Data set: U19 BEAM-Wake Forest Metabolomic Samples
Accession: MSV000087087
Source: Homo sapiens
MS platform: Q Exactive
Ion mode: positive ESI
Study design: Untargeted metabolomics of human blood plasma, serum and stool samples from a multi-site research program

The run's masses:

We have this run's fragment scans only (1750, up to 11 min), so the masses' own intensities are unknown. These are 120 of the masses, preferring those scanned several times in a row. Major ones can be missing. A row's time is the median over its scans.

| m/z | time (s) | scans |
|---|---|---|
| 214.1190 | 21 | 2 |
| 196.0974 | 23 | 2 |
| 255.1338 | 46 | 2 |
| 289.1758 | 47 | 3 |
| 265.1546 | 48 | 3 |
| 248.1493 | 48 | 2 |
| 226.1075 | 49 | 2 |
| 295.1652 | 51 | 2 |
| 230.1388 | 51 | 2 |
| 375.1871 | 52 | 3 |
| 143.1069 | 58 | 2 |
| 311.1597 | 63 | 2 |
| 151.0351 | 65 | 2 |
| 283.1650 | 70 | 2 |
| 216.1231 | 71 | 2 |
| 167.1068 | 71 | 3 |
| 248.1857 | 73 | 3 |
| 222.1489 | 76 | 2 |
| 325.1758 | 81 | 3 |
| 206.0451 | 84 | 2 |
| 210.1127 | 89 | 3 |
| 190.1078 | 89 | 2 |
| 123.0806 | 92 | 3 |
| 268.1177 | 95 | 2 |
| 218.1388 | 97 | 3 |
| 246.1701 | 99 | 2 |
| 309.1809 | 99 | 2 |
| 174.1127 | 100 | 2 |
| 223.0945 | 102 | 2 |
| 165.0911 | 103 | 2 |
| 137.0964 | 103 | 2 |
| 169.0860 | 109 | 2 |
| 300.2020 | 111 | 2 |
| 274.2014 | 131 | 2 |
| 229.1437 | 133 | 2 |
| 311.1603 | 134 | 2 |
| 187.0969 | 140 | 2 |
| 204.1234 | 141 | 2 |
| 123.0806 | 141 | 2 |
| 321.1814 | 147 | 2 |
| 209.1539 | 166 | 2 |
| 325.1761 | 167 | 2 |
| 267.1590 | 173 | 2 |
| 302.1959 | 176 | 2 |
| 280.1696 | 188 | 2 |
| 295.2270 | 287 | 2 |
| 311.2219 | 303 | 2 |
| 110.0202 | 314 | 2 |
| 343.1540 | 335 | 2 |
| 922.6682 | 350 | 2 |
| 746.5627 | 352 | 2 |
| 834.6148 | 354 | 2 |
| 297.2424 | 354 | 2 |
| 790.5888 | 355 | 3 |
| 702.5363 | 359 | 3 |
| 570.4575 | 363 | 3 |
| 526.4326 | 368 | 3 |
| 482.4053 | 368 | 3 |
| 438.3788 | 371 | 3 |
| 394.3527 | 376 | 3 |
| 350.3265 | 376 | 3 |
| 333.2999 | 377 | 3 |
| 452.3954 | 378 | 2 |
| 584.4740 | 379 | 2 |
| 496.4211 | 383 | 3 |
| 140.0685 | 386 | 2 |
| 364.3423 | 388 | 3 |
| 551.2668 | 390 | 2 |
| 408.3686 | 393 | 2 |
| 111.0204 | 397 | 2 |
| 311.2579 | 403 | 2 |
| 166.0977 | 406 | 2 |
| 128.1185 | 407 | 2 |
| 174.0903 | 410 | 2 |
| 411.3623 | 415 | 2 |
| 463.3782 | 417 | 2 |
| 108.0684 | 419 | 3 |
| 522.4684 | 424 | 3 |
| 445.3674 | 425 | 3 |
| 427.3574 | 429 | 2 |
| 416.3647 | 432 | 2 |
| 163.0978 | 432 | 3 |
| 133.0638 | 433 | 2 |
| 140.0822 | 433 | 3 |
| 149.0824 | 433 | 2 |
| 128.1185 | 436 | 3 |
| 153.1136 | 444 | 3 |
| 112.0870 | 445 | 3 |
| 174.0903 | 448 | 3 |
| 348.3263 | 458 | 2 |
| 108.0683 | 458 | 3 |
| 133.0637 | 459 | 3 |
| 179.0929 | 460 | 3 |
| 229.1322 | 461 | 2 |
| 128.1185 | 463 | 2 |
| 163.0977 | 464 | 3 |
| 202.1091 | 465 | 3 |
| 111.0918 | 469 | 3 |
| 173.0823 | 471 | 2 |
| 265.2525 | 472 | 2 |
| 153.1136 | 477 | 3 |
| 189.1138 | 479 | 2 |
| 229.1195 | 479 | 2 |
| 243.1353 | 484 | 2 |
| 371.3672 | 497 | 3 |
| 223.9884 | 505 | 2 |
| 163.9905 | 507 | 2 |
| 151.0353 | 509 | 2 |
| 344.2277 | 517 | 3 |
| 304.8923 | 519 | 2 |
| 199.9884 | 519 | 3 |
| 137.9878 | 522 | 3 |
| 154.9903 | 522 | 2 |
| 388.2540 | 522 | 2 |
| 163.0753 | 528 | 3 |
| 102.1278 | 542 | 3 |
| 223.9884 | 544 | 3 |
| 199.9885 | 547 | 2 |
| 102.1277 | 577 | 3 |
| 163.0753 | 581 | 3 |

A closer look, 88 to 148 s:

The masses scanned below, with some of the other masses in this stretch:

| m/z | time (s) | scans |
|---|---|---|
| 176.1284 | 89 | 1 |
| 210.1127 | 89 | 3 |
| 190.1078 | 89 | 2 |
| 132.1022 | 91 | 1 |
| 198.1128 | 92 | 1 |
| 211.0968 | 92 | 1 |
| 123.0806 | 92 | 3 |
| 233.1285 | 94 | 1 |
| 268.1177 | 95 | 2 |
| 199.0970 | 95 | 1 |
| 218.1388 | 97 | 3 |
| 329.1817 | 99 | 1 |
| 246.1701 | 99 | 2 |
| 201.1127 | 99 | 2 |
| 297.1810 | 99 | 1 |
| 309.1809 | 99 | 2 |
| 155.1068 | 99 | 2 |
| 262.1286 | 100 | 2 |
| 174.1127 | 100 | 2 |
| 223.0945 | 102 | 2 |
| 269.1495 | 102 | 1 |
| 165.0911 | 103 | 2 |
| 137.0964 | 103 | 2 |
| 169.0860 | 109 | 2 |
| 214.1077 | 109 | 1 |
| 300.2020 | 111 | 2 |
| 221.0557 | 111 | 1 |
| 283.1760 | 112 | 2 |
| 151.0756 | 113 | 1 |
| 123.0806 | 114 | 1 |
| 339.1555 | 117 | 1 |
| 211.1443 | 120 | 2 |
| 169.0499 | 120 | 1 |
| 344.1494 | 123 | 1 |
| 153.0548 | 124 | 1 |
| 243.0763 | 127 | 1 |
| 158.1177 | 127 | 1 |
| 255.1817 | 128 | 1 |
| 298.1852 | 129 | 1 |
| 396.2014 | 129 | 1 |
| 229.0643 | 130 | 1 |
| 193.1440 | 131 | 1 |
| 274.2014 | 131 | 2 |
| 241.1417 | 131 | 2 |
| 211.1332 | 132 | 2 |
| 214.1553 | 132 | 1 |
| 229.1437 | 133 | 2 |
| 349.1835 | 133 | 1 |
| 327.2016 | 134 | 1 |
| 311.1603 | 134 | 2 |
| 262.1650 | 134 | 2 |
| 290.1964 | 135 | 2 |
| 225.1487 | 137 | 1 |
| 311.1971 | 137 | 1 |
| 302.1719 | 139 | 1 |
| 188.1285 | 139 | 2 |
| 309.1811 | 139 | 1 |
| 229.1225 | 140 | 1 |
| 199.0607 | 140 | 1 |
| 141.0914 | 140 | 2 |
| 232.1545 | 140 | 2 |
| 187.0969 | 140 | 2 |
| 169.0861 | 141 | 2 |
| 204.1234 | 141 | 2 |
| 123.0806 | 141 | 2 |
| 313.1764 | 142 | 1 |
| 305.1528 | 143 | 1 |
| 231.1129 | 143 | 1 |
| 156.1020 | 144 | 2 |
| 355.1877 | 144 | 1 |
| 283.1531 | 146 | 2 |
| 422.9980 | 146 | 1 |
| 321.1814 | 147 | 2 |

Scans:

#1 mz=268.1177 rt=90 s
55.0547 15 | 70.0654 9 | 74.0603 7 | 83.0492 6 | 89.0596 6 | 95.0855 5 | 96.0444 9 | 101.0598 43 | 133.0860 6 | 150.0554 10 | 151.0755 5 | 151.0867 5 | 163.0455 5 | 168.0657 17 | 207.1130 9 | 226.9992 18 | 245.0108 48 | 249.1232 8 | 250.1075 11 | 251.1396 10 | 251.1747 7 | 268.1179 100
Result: Likely formula C13H17NO5 ([M+H]+, ion C13H18NO5+). A better scan would help confirm this.
Assigned peaks: m/z 55.0547 C4H7+; m/z 70.0654 C4H8N+; m/z 74.0603 C3H8NO+; m/z 83.0492 C5H7O+; m/z 89.0596 C4H9O2+; m/z 95.0855 C7H11+; m/z 96.0444 C5H6NO+; m/z 101.0598 C5H9O2+; m/z 133.0860 C6H13O3+; m/z 150.0554 C8H8NO2+; m/z 151.0755 C9H11O2+; m/z 168.0657 C8H10NO3+; m/z 250.1075 C13H16NO4+ (loss of H2O); m/z 268.1179 C13H18NO5+ (precursor)

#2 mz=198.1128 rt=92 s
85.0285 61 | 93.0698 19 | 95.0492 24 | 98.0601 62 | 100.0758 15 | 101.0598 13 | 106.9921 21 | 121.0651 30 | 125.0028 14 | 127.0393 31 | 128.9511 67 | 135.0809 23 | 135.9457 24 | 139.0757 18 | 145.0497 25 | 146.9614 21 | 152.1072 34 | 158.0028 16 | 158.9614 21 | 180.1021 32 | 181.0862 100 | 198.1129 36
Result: Neutral losses: NH3 to 181.0862, H2O to 180.1021, CH2O2 to 152.1072. Small ions: 152.1072 C9H14NO+, 139.0757 C8H11O2+, 135.0809 C9H11O+, 127.0393 C6H7O3+, 121.0651 C8H9O+, 101.0598 C5H9O2+, 100.0758 C5H10NO+, 98.0601 C5H8NO+, 95.0492 C6H7O+, 93.0698 C7H9+, 85.0285 C4H5O2+.

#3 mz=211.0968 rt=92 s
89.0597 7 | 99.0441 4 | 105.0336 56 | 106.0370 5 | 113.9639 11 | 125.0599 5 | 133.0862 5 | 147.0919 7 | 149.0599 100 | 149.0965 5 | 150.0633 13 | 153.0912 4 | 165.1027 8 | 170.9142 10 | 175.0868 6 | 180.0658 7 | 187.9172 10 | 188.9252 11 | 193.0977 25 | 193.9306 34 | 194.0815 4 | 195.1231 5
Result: Ion formula C11H15O4+; adduct and structure open. A better scan would help confirm this.
Assigned peaks: m/z 89.0597 C4H9O2+; m/z 99.0441 C5H7O2+; m/z 105.0336 C7H5O+; m/z 125.0599 C7H9O2+ (loss of C4H6O2); m/z 149.0599 C9H9O2+ (loss of C2H6O2); m/z 149.0965 C10H13O+ (loss of CH2O3); m/z 153.0912 C9H13O2+ (loss of C2H2O2)
Candidates for C11H14O4 [M+H]+, with the chance of each: 2-(2-Hydroxyethoxy)ethyl benzoate, O=C(OCCOCCO)c1ccccc1: 0.18; 2-(methoxymethoxy)ethyl benzoate, COCOCCOC(=O)c1ccccc1: 0.06; spiro[1,3-dioxolane-2,9'-bicyclo[3.3.1]nonane]-3',7'-dione, O=C1CC2CC(=O)CC(C1)C21OCCO1: 0.03; something else: 0.73

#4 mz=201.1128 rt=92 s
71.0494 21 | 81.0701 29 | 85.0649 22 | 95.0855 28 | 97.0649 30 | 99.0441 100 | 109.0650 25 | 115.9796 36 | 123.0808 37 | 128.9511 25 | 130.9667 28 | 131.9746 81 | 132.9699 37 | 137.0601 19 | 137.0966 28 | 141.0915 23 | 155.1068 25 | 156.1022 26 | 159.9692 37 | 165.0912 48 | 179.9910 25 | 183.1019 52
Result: Ion formula probably C10H17O4+. A better scan would help confirm this.
Assigned peaks: m/z 71.0494 C4H7O+; m/z 81.0701 C6H9+; m/z 85.0649 C5H9O+; m/z 95.0855 C7H11+; m/z 97.0649 C6H9O+; m/z 99.0441 C5H7O2+; m/z 109.0650 C7H9O+ (loss of C3H8O3); m/z 123.0808 C8H11O+ (loss of C2H6O3); m/z 137.0601 C8H9O2+; m/z 137.0966 C9H13O+ (loss of CH2O2 + H2O); m/z 141.0915 C8H13O2+ (loss of C2H4O2); m/z 155.1068 C9H15O2+ (loss of CH2O2); m/z 165.0912 C10H13O2+ (loss of 2 H2O); m/z 183.1019 C10H15O3+ (loss of H2O)

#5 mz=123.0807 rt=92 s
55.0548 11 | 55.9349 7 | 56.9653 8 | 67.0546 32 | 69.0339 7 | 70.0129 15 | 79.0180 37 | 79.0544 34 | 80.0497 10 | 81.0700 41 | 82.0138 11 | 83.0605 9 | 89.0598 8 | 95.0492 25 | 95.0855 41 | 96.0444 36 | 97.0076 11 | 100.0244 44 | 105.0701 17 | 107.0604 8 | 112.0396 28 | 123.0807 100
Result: Ion formula C8H11O+; adduct and structure open. A better scan would help confirm this.
Assigned peaks: m/z 55.0548 C4H7+ (loss of C4H4O); m/z 67.0546 C5H7+ (loss of C3H4O); m/z 69.0339 C4H5O+ (loss of C4H6); m/z 79.0180 C5H3O+ (loss of C3H8); m/z 79.0544 C6H7+ (loss of C2H4O); m/z 81.0700 C6H9+ (loss of C2H2O); m/z 95.0492 C6H7O+ (loss of C2H4); m/z 95.0855 C7H11+ (loss of CO); m/z 105.0701 C8H9+ (loss of H2O); m/z 123.0807 C8H11O+ (precursor)

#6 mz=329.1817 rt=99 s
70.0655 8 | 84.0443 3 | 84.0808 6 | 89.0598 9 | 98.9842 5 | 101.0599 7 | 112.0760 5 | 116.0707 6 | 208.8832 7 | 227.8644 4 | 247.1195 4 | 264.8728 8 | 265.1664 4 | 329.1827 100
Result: Ion formula probably C14H25N4O5+. A better scan would help confirm this.
Assigned peaks: m/z 70.0655 C4H8N+; m/z 84.0443 C4H6NO+; m/z 84.0808 C5H10N+; m/z 89.0598 C4H9O2+; m/z 101.0599 C5H9O2+; m/z 112.0760 C6H10NO+; m/z 116.0707 C5H10NO2+; m/z 247.1195 C12H15N4O2+; m/z 265.1664 C13H21N4O2+ (loss of CH2O2 + H2O); m/z 329.1827 C14H25N4O5+ (precursor)

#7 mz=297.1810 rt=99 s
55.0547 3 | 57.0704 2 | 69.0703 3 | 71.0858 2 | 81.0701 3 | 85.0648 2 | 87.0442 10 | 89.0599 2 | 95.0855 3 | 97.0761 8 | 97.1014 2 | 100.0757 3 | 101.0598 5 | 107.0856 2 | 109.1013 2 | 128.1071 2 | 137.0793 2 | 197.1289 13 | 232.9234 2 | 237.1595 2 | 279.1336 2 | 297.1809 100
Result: Ion formula probably C15H25N2O4+.
Assigned peaks: m/z 55.0547 C4H7+; m/z 57.0704 C4H9+; m/z 69.0703 C5H9+; m/z 71.0858 C5H11+; m/z 81.0701 C6H9+; m/z 85.0648 C5H9O+; m/z 87.0442 C4H7O2+; m/z 95.0855 C7H11+; m/z 97.0761 C5H9N2+; m/z 97.1014 C7H13+; m/z 100.0757 C5H10NO+; m/z 101.0598 C5H9O2+; m/z 107.0856 C8H11+; m/z 109.1013 C8H13+; m/z 128.1071 C7H14NO+; m/z 197.1289 C10H17N2O2+; m/z 237.1595 C13H21N2O2+ (loss of C2H4O2); m/z 297.1809 C15H25N2O4+ (precursor)

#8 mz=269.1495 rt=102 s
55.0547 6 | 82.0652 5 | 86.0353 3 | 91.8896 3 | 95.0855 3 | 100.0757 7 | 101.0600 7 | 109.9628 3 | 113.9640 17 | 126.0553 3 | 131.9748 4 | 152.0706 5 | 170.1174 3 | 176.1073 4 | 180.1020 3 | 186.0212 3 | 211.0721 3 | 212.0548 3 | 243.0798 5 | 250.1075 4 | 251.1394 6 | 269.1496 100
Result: Ion formula probably C13H21N2O4+. Another ion of the same compound would help confirm this.
Assigned peaks: m/z 55.0547 C4H7+; m/z 82.0652 C5H8N+; m/z 95.0855 C7H11+; m/z 100.0757 C5H10NO+; m/z 101.0600 C5H9O2+; m/z 126.0553 C6H8NO2+; m/z 152.0706 C8H10NO2+; m/z 170.1174 C9H16NO2+ (loss of C4H5NO2); m/z 176.1073 C11H14NO+ (loss of C2H7NO3); m/z 180.1020 C10H14NO2+ (loss of C3H7NO2); m/z 211.0721 C9H11N2O4+ (loss of C4H10); m/z 251.1394 C13H19N2O3+ (loss of H2O); m/z 269.1496 C13H21N2O4+ (precursor)

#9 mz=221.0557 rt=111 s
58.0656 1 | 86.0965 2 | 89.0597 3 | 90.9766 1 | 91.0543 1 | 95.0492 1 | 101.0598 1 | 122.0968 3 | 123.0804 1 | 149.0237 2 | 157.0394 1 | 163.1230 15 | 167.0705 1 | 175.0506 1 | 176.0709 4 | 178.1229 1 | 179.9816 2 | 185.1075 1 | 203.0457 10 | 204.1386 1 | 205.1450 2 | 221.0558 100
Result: Neutral losses: H2O to 203.0457. Small ions: 157.0394 C9H5N2O+, 123.0804 C8H11O+, 101.0598 C5H9O2+, 95.0492 C6H7O+, 91.0543 C7H7+, 89.0597 C4H9O2+, 58.0656 C3H8N+. Commonly read as 89.0597 (polyethylene glycol unit), though other structures fit.

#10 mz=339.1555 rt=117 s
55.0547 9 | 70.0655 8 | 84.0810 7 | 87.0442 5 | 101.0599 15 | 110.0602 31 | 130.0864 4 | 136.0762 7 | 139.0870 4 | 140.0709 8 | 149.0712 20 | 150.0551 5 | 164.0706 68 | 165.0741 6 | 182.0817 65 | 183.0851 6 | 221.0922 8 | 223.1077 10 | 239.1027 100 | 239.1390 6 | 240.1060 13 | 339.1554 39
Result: Small ions: 140.0709 C7H10NO2+, 136.0762 C8H10NO+, 110.0602 C6H8NO+, 101.0599 C5H9O2+, 84.0810 C5H10N+, 70.0655 C4H8N+, 55.0547 C4H7+. Candidate ion formulas, none certain: C16H23N2O6+ 0.43.

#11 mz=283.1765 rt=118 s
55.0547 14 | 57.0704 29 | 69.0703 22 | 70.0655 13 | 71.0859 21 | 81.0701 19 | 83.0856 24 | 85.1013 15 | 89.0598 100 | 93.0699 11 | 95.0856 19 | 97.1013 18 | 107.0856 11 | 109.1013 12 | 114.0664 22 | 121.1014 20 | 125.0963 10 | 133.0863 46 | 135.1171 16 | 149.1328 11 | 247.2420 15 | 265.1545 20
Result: Candidate ion formulas, none certain: C13H23N4O3+ 0.75. Assuming C13H23N4O3+: fragments: 149.1328 C11H17+, 135.1171 C10H15+, 125.0963 C8H13O+, 121.1014 C9H13+, 114.0664 C4H8N3O+, 109.1013 C8H13+, 107.0856 C8H11+, 97.1013 C7H13+, 95.0856 C7H11+, 93.0699 C7H9+, 85.1013 C6H13+, 83.0856 C6H11+, 81.0701 C6H9+, 71.0859 C5H11+, 70.0655 C4H8N+, 69.0703 C5H9+, 57.0704 C4H9+, 55.0547 C4H7+.

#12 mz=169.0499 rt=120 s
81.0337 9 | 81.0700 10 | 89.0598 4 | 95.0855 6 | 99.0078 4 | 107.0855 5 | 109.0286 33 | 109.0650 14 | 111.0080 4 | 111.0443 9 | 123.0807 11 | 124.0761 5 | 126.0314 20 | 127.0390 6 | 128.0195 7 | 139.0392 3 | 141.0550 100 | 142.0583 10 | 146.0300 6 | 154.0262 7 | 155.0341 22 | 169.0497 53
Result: Likely formula C8H8O4 ([M+H]+, ion C8H9O4+).
Assigned peaks: m/z 81.0337 C5H5O+ (loss of C3H4O3); m/z 81.0700 C6H9+ (loss of C2O4); m/z 99.0078 C4H3O3+ (loss of C4H6O); m/z 109.0286 C6H5O2+ (loss of C2H4O2); m/z 111.0080 C5H3O3+ (loss of C3H6O); m/z 111.0443 C6H7O2+ (loss of C2H2O2); m/z 126.0314 C6H6O3+•; m/z 127.0390 C6H7O3+ (loss of C2H2O); m/z 141.0550 C7H9O3+ (loss of CO); m/z 155.0341 C7H7O4+ (loss of CH2); m/z 169.0497 C8H9O4+ (precursor)

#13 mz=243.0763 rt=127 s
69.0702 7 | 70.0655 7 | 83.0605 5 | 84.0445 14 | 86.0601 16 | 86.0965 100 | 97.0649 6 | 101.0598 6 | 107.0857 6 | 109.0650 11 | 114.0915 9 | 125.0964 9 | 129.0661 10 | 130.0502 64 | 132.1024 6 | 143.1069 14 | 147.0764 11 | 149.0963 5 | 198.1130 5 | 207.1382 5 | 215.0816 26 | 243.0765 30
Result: Ion formula C13H11N2O3+; adduct and structure open. Another ion of the same compound would help confirm this.

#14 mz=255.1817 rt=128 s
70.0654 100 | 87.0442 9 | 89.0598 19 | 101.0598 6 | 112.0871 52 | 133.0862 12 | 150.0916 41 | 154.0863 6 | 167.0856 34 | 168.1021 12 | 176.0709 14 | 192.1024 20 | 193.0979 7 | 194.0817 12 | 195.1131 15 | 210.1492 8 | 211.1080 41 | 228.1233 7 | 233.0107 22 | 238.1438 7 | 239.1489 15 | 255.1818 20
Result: Ion formula probably C12H23N4O2+. Another ion of the same compound would help confirm this.
Assigned peaks: m/z 70.0654 C4H8N+; m/z 87.0442 C4H7O2+; m/z 101.0598 C5H9O2+; m/z 112.0871 C5H10N3+; m/z 150.0916 C9H12NO+; m/z 154.0863 C8H12NO2+; m/z 168.1021 C9H14NO2+ (loss of C3H9N3); m/z 195.1131 C10H15N2O2+ (loss of C2H8N2); m/z 255.1818 C12H23N4O2+ (precursor)

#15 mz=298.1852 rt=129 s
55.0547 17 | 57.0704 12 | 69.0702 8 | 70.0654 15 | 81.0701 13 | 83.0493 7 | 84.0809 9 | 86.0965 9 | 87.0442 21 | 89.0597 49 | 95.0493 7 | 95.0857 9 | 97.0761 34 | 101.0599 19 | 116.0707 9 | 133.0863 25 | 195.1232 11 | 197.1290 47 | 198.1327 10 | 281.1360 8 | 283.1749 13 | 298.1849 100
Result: Small ions: 133.0863 C6H13O3+, 116.0707 C5H10NO2+, 101.0599 C5H9O2+, 97.0761 C5H9N2+, 95.0857 C7H11+, 95.0493 C6H7O+, 89.0597 C4H9O2+, 87.0442 C4H7O2+, 86.0965 C5H12N+, 84.0809 C5H10N+, 83.0493 C5H7O+, 81.0701 C6H9+, 70.0654 C4H8N+, 69.0702 C5H9+, 57.0704 C4H9+, 55.0547 C4H7+. Commonly read as 133.0863 (polyethylene glycol unit), 89.0597 (polyethylene glycol unit), 86.0965 (leucine or isoleucine immonium), though other structures fit.

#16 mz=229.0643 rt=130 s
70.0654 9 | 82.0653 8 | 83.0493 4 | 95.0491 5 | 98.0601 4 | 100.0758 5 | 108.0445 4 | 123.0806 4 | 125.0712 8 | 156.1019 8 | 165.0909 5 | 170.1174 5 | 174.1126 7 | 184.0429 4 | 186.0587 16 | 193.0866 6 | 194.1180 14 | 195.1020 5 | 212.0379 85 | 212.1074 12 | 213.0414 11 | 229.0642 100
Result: Ion formula probably C9H13N2O3S+.
Assigned peaks: m/z 70.0654 C4H8N+; m/z 82.0653 C5H8N+; m/z 83.0493 C5H7O+; m/z 95.0491 C6H7O+; m/z 98.0601 C5H8NO+; m/z 100.0758 C5H10NO+; m/z 108.0445 C6H6NO+; m/z 123.0806 C8H11O+; m/z 125.0712 C6H9N2O+; m/z 184.0429 C8H10NO2S+ (loss of CH3NO); m/z 186.0587 C8H12NO2S+ (loss of HNCO); m/z 212.0379 C9H10NO3S+ (loss of NH3); m/z 229.0642 C9H13N2O3S+ (precursor)

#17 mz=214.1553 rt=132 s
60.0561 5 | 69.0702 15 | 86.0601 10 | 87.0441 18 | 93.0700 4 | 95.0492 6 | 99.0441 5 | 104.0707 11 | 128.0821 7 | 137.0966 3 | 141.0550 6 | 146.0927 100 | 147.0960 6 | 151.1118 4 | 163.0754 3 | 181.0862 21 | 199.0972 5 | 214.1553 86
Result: Likely formula C10H19N3O2 ([M+H]+, ion C10H20N3O2+).
Assigned peaks: m/z 69.0702 C5H9+; m/z 86.0601 C4H8NO+; m/z 87.0441 C4H7O2+; m/z 95.0492 C6H7O+; m/z 99.0441 C5H7O2+; m/z 104.0707 C4H10NO2+; m/z 128.0821 C5H10N3O+ (loss of C5H10O); m/z 146.0927 C5H12N3O2+ (loss of C5H8); m/z 214.1553 C10H20N3O2+ (precursor)
Candidates for C10H19N3O2 [M+H]+, with the chance of each: N-(3-carboxypropyl)-N-(3-methyl-2-butenyl) guanidine, CC(C)=CCN(CCCC(=O)O)C(=N)N: 0.12; CC(C)=CCNC(N)=NCCCC(=O)O: 0.06; CC(C)=CCOC(=O)CCCN=C(N)N (in silico): 0.04; something else: 0.78

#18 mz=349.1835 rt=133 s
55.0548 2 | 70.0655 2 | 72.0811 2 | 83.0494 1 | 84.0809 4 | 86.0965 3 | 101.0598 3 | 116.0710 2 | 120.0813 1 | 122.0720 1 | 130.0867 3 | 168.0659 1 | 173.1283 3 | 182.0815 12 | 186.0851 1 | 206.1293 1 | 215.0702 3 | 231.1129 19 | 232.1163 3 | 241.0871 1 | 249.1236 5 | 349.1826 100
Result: Small ions: 173.1283 C8H17N2O2+, 168.0659 C8H10NO3+, 130.0867 C6H12NO2+, 120.0813 C8H10N+, 116.0710 C5H10NO2+, 101.0598 C5H9O2+, 86.0965 C5H12N+, 84.0809 C5H10N+, 83.0494 C5H7O+, 72.0811 C4H10N+, 70.0655 C4H8N+, 55.0548 C4H7+. Commonly read as 84.0809 (lysine or pipecolate immonium), though other structures fit.

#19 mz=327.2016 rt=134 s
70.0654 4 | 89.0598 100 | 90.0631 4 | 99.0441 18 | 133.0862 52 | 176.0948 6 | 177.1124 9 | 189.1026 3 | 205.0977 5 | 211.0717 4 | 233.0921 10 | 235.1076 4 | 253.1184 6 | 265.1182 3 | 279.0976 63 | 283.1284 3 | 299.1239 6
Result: [M+H]+ of C14H30O8, probably heptaethylene glycol, OCCOCCOCCOCCOCCOCCOCCO. Class: Organooxygen compounds. A better scan would help confirm this.
Assigned peaks: m/z 89.0598 C4H9O2+ from *CCOCCO; m/z 99.0441 C5H7O2+; m/z 133.0862 C6H13O3+ from *CCOCCOCCO; m/z 177.1124 C8H17O4+ from *CCOCCOCCOCCO
Candidates for C14H30O8 [M+H]+, with the chance of each: heptaethylene glycol, OCCOCCOCCOCCOCCOCCOCCO: 0.73; something else: 0.27

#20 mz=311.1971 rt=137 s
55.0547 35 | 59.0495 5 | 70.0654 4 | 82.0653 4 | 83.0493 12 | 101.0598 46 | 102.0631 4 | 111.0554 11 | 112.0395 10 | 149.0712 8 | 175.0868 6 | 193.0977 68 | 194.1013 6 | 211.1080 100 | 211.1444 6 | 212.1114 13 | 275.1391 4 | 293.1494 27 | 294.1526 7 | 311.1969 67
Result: Small ions: 112.0395 C5H6NO2+, 111.0554 C5H7N2O+, 101.0598 C5H9O2+, 83.0493 C5H7O+, 59.0495 C3H7O+, 55.0547 C4H7+. Candidate ion formulas, none certain: C16H27N2O4+ 0.42.

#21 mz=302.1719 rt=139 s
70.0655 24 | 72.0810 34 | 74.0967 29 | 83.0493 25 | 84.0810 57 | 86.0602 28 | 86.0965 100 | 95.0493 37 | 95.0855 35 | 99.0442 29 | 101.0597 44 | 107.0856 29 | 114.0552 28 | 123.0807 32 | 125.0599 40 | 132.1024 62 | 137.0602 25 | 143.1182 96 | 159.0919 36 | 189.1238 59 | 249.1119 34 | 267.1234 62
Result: Ion formula probably C13H24N3O5+. A better scan would help confirm this.
Assigned peaks: m/z 70.0655 C4H8N+; m/z 72.0810 C4H10N+; m/z 74.0967 C4H12N+; m/z 83.0493 C5H7O+; m/z 84.0810 C5H10N+; m/z 86.0602 C4H8NO+; m/z 86.0965 C5H12N+; m/z 95.0493 C6H7O+; m/z 95.0855 C7H11+; m/z 99.0442 C5H7O2+; m/z 101.0597 C5H9O2+; m/z 107.0856 C8H11+; m/z 114.0552 C5H8NO2+; m/z 123.0807 C8H11O+; m/z 125.0599 C7H9O2+; m/z 132.1024 C6H14NO2+; m/z 137.0602 C8H9O2+; m/z 143.1182 C7H15N2O+; m/z 159.0919 C10H11N2+; m/z 189.1238 C8H17N2O3+

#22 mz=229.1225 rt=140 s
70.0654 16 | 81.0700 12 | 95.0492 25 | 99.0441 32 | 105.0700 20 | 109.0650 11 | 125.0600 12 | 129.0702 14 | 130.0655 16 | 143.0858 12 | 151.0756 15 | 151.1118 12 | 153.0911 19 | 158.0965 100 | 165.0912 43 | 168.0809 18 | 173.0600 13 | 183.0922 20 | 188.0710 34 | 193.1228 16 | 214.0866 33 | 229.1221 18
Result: Neutral losses: C4H8 to 173.0600, C6H6 to 151.0756. Small ions: 158.0965 C11H12N+, 151.1118 C10H15O+, 151.0756 C9H11O2+, 143.0858 C11H11+, 129.0702 C10H9+, 125.0600 C7H9O2+, 109.0650 C7H9O+, 105.0700 C8H9+, 99.0441 C5H7O2+, 95.0492 C6H7O+, 81.0700 C6H9+, 70.0654 C4H8N+. Commonly read as 70.0654 (proline immonium), though other structures fit.

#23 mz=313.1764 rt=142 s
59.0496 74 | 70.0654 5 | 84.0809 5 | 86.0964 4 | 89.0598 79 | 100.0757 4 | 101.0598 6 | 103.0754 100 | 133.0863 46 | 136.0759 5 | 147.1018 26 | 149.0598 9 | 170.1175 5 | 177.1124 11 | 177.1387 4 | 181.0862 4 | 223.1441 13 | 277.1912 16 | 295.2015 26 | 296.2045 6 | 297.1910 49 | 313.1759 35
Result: Ion formula probably C15H25N2O5+. Another ion of the same compound would help confirm this.
Assigned peaks: m/z 59.0496 C3H7O+; m/z 70.0654 C4H8N+; m/z 84.0809 C5H10N+; m/z 89.0598 C4H9O2+; m/z 101.0598 C5H9O2+; m/z 103.0754 C5H11O2+; m/z 133.0863 C6H13O3+; m/z 136.0759 C8H10NO+; m/z 147.1018 C7H15O3+; m/z 149.0598 C9H9O2+; m/z 170.1175 C9H16NO2+; m/z 177.1124 C8H17O4+; m/z 223.1441 C12H19N2O2+ (loss of C3H6O3); m/z 313.1759 C15H25N2O5+ (precursor)

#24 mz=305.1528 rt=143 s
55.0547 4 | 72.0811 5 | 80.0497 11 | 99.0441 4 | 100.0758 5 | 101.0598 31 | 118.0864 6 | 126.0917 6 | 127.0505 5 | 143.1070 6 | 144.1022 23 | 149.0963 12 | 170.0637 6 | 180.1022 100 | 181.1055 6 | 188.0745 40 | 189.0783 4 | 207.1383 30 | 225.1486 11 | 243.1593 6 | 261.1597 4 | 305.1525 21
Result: Likely formula C13H24N2O4S ([M+H]+, ion C13H25N2O4S+). A better scan would help confirm this.
Assigned peaks: m/z 72.0811 C4H10N+; m/z 80.0497 C5H6N+; m/z 99.0441 C5H7O2+; m/z 100.0758 C5H10NO+; m/z 101.0598 C5H9O2+; m/z 118.0864 C5H12NO2+; m/z 126.0917 C7H12NO+; m/z 127.0505 C5H7N2O2+; m/z 143.1070 C8H15O2+; m/z 144.1022 C7H14NO2+; m/z 149.0963 C10H13O+; m/z 170.0637 C8H12NOS+; m/z 180.1022 C10H14NO2+; m/z 188.0745 C8H14NO2S+; m/z 207.1383 C13H19O2+; m/z 225.1486 C13H21O3+ (loss of H4N2OS); m/z 243.1593 C13H23O4+ (loss of H2N2S); m/z 305.1525 C13H25N2O4S+ (precursor)

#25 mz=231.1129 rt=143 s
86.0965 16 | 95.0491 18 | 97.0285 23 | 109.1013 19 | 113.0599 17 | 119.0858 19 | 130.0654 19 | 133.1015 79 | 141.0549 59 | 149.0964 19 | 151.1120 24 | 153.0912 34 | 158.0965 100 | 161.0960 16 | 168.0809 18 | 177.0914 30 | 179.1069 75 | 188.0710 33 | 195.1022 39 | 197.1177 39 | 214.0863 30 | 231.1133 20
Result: Tentatively Tetrahydroharman-3-carboxylic acid, CC1NC(C(=O)O)Cc2c1[nH]c1ccccc21 (C13H14N2O2, [M+H]+). Class: Harmala alkaloids.
Assigned peaks: m/z 95.0491 C6H7O+; m/z 97.0285 C5H5O2+; m/z 113.0599 C6H9O2+; m/z 119.0858 C9H11+; m/z 130.0654 C9H8N+; m/z 133.1015 C10H13+ (loss of C3H2N2O2); m/z 149.0964 C10H13O+ (loss of C3H2N2O); m/z 153.0912 C9H13O2+ (loss of C4H2N2); m/z 158.0965 C11H12N+ (loss of C2H3NO2); m/z 161.0960 C11H13O+ (loss of C2H2N2O); m/z 168.0809 C12H10N+ (loss of CH5NO2); m/z 177.0914 C11H13O2+ (loss of C2H2N2); m/z 188.0710 C11H10NO2+ (loss of C2H5N); m/z 214.0863 C13H12NO2+ (loss of NH3); m/z 231.1133 C13H15N2O2+ (precursor)
Candidates for C13H14N2O2 [M+H]+, with the chance of each: Tetrahydroharman-3-carboxylic acid, CC1NC(C(=O)O)Cc2c1[nH]c1ccccc21: 0.60; CC1c2c([nH]c3ccccc23)CNC1C(=O)O: 0.05; something else: 0.35

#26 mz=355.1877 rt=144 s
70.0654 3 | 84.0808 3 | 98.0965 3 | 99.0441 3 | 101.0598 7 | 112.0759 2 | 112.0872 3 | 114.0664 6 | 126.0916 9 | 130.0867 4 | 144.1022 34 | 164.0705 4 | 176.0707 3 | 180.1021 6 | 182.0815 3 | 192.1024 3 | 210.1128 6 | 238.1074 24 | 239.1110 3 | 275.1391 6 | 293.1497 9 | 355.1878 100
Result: Ion formula probably C17H27N2O6+.
Assigned peaks: m/z 70.0654 C4H8N+; m/z 84.0808 C5H10N+; m/z 98.0965 C6H12N+; m/z 99.0441 C5H7O2+; m/z 101.0598 C5H9O2+; m/z 112.0759 C6H10NO+; m/z 126.0916 C7H12NO+; m/z 130.0867 C6H12NO2+; m/z 144.1022 C7H14NO2+; m/z 164.0705 C9H10NO2+; m/z 176.0707 C10H10NO2+; m/z 180.1021 C10H14NO2+; m/z 182.0815 C9H12NO3+; m/z 192.1024 C11H14NO2+; m/z 210.1128 C11H16NO3+; m/z 238.1074 C12H16NO4+; m/z 275.1391 C15H19N2O3+; m/z 293.1497 C15H21N2O4+ (loss of C2H6O2); m/z 355.1878 C17H27N2O6+ (precursor)

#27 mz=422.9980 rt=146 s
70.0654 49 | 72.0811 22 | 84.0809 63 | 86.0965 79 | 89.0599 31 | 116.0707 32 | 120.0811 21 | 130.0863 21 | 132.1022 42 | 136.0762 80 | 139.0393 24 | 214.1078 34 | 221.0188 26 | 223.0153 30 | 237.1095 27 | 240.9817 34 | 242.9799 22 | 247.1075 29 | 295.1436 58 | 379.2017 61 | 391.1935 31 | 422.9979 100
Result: Small ions: 139.0393 C7H7O3+, 136.0762 C8H10NO+, 132.1022 C6H14NO2+, 130.0863 C6H12NO2+, 120.0811 C8H10N+, 116.0707 C5H10NO2+, 89.0599 C4H9O2+, 86.0965 C5H12N+, 84.0809 C5H10N+, 72.0811 C4H10N+, 70.0654 C4H8N+. Commonly read as 136.0762 (tyrosine immonium), 120.0811 (phenylalanine immonium), 89.0599 (polyethylene glycol unit), though other structures fit.

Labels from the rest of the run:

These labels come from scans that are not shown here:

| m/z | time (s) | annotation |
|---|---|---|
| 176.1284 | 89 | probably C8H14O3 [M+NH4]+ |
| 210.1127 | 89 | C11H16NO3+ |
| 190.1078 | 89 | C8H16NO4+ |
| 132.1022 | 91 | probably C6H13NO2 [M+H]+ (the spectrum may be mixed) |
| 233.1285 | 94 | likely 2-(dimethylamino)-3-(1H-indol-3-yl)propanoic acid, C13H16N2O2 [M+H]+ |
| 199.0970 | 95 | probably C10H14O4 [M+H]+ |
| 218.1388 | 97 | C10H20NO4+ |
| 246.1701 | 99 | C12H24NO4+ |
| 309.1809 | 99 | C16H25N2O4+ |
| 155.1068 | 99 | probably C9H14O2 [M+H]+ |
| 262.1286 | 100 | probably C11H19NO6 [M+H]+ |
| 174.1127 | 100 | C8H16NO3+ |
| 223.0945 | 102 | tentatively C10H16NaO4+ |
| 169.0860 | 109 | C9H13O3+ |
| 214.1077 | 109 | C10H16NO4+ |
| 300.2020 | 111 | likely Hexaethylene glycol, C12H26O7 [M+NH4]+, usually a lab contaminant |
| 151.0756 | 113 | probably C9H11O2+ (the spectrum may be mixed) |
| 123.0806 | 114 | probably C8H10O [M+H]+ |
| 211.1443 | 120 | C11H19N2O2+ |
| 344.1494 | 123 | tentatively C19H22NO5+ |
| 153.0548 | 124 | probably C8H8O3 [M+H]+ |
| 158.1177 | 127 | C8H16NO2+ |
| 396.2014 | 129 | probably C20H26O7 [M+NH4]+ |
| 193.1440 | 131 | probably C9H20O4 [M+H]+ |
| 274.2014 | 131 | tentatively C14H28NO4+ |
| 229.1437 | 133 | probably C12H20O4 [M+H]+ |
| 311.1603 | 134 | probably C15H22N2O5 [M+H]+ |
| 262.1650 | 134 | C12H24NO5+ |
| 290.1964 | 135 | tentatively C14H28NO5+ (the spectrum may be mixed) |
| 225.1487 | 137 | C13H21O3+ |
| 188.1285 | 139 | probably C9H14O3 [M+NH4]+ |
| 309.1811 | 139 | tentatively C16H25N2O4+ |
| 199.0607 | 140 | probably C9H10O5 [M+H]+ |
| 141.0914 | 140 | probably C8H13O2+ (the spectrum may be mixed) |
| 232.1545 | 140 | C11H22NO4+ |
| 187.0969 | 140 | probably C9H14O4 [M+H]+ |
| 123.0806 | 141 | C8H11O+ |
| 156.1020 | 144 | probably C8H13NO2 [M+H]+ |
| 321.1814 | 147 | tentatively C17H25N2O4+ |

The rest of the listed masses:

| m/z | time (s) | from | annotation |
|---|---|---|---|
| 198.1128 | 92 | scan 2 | not assigned |
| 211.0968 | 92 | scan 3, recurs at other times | probably C11H15O4+ (perhaps background, or a peak's tail) |
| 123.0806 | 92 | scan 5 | probably C8H11O+ |
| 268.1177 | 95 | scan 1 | probably C13H17NO5 [M+H]+ |
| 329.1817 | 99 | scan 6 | tentatively C14H25N4O5+ |
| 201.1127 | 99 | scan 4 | tentatively C10H17O4+ |
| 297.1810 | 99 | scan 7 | tentatively C15H25N2O4+ |
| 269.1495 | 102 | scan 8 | tentatively C13H21N2O4+ |
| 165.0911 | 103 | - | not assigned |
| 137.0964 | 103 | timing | probably [M+H-H2O]+ of the molecule that gives 155.1068 (C9H14O2) |
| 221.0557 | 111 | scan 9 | not assigned |
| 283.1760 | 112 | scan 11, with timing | probably [M+H]+ of the molecule that gives 300.2020 (likely Hexaethylene glycol), usually a lab contaminant |
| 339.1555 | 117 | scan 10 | not assigned |
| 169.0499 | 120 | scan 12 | probably C8H8O4 [M+H]+ |
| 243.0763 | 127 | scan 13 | probably C13H11N2O3+ |
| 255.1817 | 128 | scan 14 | tentatively C12H23N4O2+ |
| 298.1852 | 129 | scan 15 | not assigned |
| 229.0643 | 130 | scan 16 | tentatively C9H13N2O3S+ |
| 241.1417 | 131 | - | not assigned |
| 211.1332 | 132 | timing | probably [M+H-H2O]+ of the molecule that gives 229.1437 (C12H20O4) |
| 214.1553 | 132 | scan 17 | probably C10H19N3O2 [M+H]+ |
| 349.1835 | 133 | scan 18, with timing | probably [M+Na]+ of the molecule that gives 327.2016 (likely heptaethylene glycol), usually a lab contaminant |
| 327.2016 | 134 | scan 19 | likely heptaethylene glycol, C14H30O8 [M+H]+, usually a lab contaminant |
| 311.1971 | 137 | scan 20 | not assigned |
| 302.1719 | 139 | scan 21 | tentatively C13H24N3O5+ |
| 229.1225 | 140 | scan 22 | not assigned |
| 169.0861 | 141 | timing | probably [M+H-H2O]+ of the molecule that gives 187.0969 (C9H14O4) |
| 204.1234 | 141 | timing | probably [M+NH4]+ of the molecule that gives 187.0969 (C9H14O4) |
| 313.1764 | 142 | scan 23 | tentatively C15H25N2O5+ |
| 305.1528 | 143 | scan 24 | probably C13H24N2O4S [M+H]+ |
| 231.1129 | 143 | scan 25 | tentatively Tetrahydroharman-3-carboxylic acid, C13H14N2O2 [M+H]+ |
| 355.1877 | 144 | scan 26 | tentatively C17H27N2O6+ |
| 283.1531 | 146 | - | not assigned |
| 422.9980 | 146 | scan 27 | not assigned |

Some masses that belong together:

- At 99 s, 2 masses probably come from one molecule, C9H14O2: 155.1068 [M+H]+ and 137.0964 [M+H-H2O]+.
- At 111 s, 2 masses probably come from one molecule, likely Hexaethylene glycol (C12H26O7), usually a lab contaminant: 300.2020 [M+NH4]+ and 283.1760 [M+H]+.
- At 133 s, 2 masses probably come from one molecule, C12H20O4: 229.1437 [M+H]+ and 211.1332 [M+H-H2O]+.
- At 134 s, 2 masses probably come from one molecule, likely heptaethylene glycol (C14H30O8), usually a lab contaminant: 327.2016 [M+H]+ and 349.1835 [M+Na]+.
- At 140 s, 3 masses probably come from one molecule, C9H14O4: 187.0969 [M+H]+, 204.1234 [M+NH4]+ and 169.0861 [M+H-H2O]+.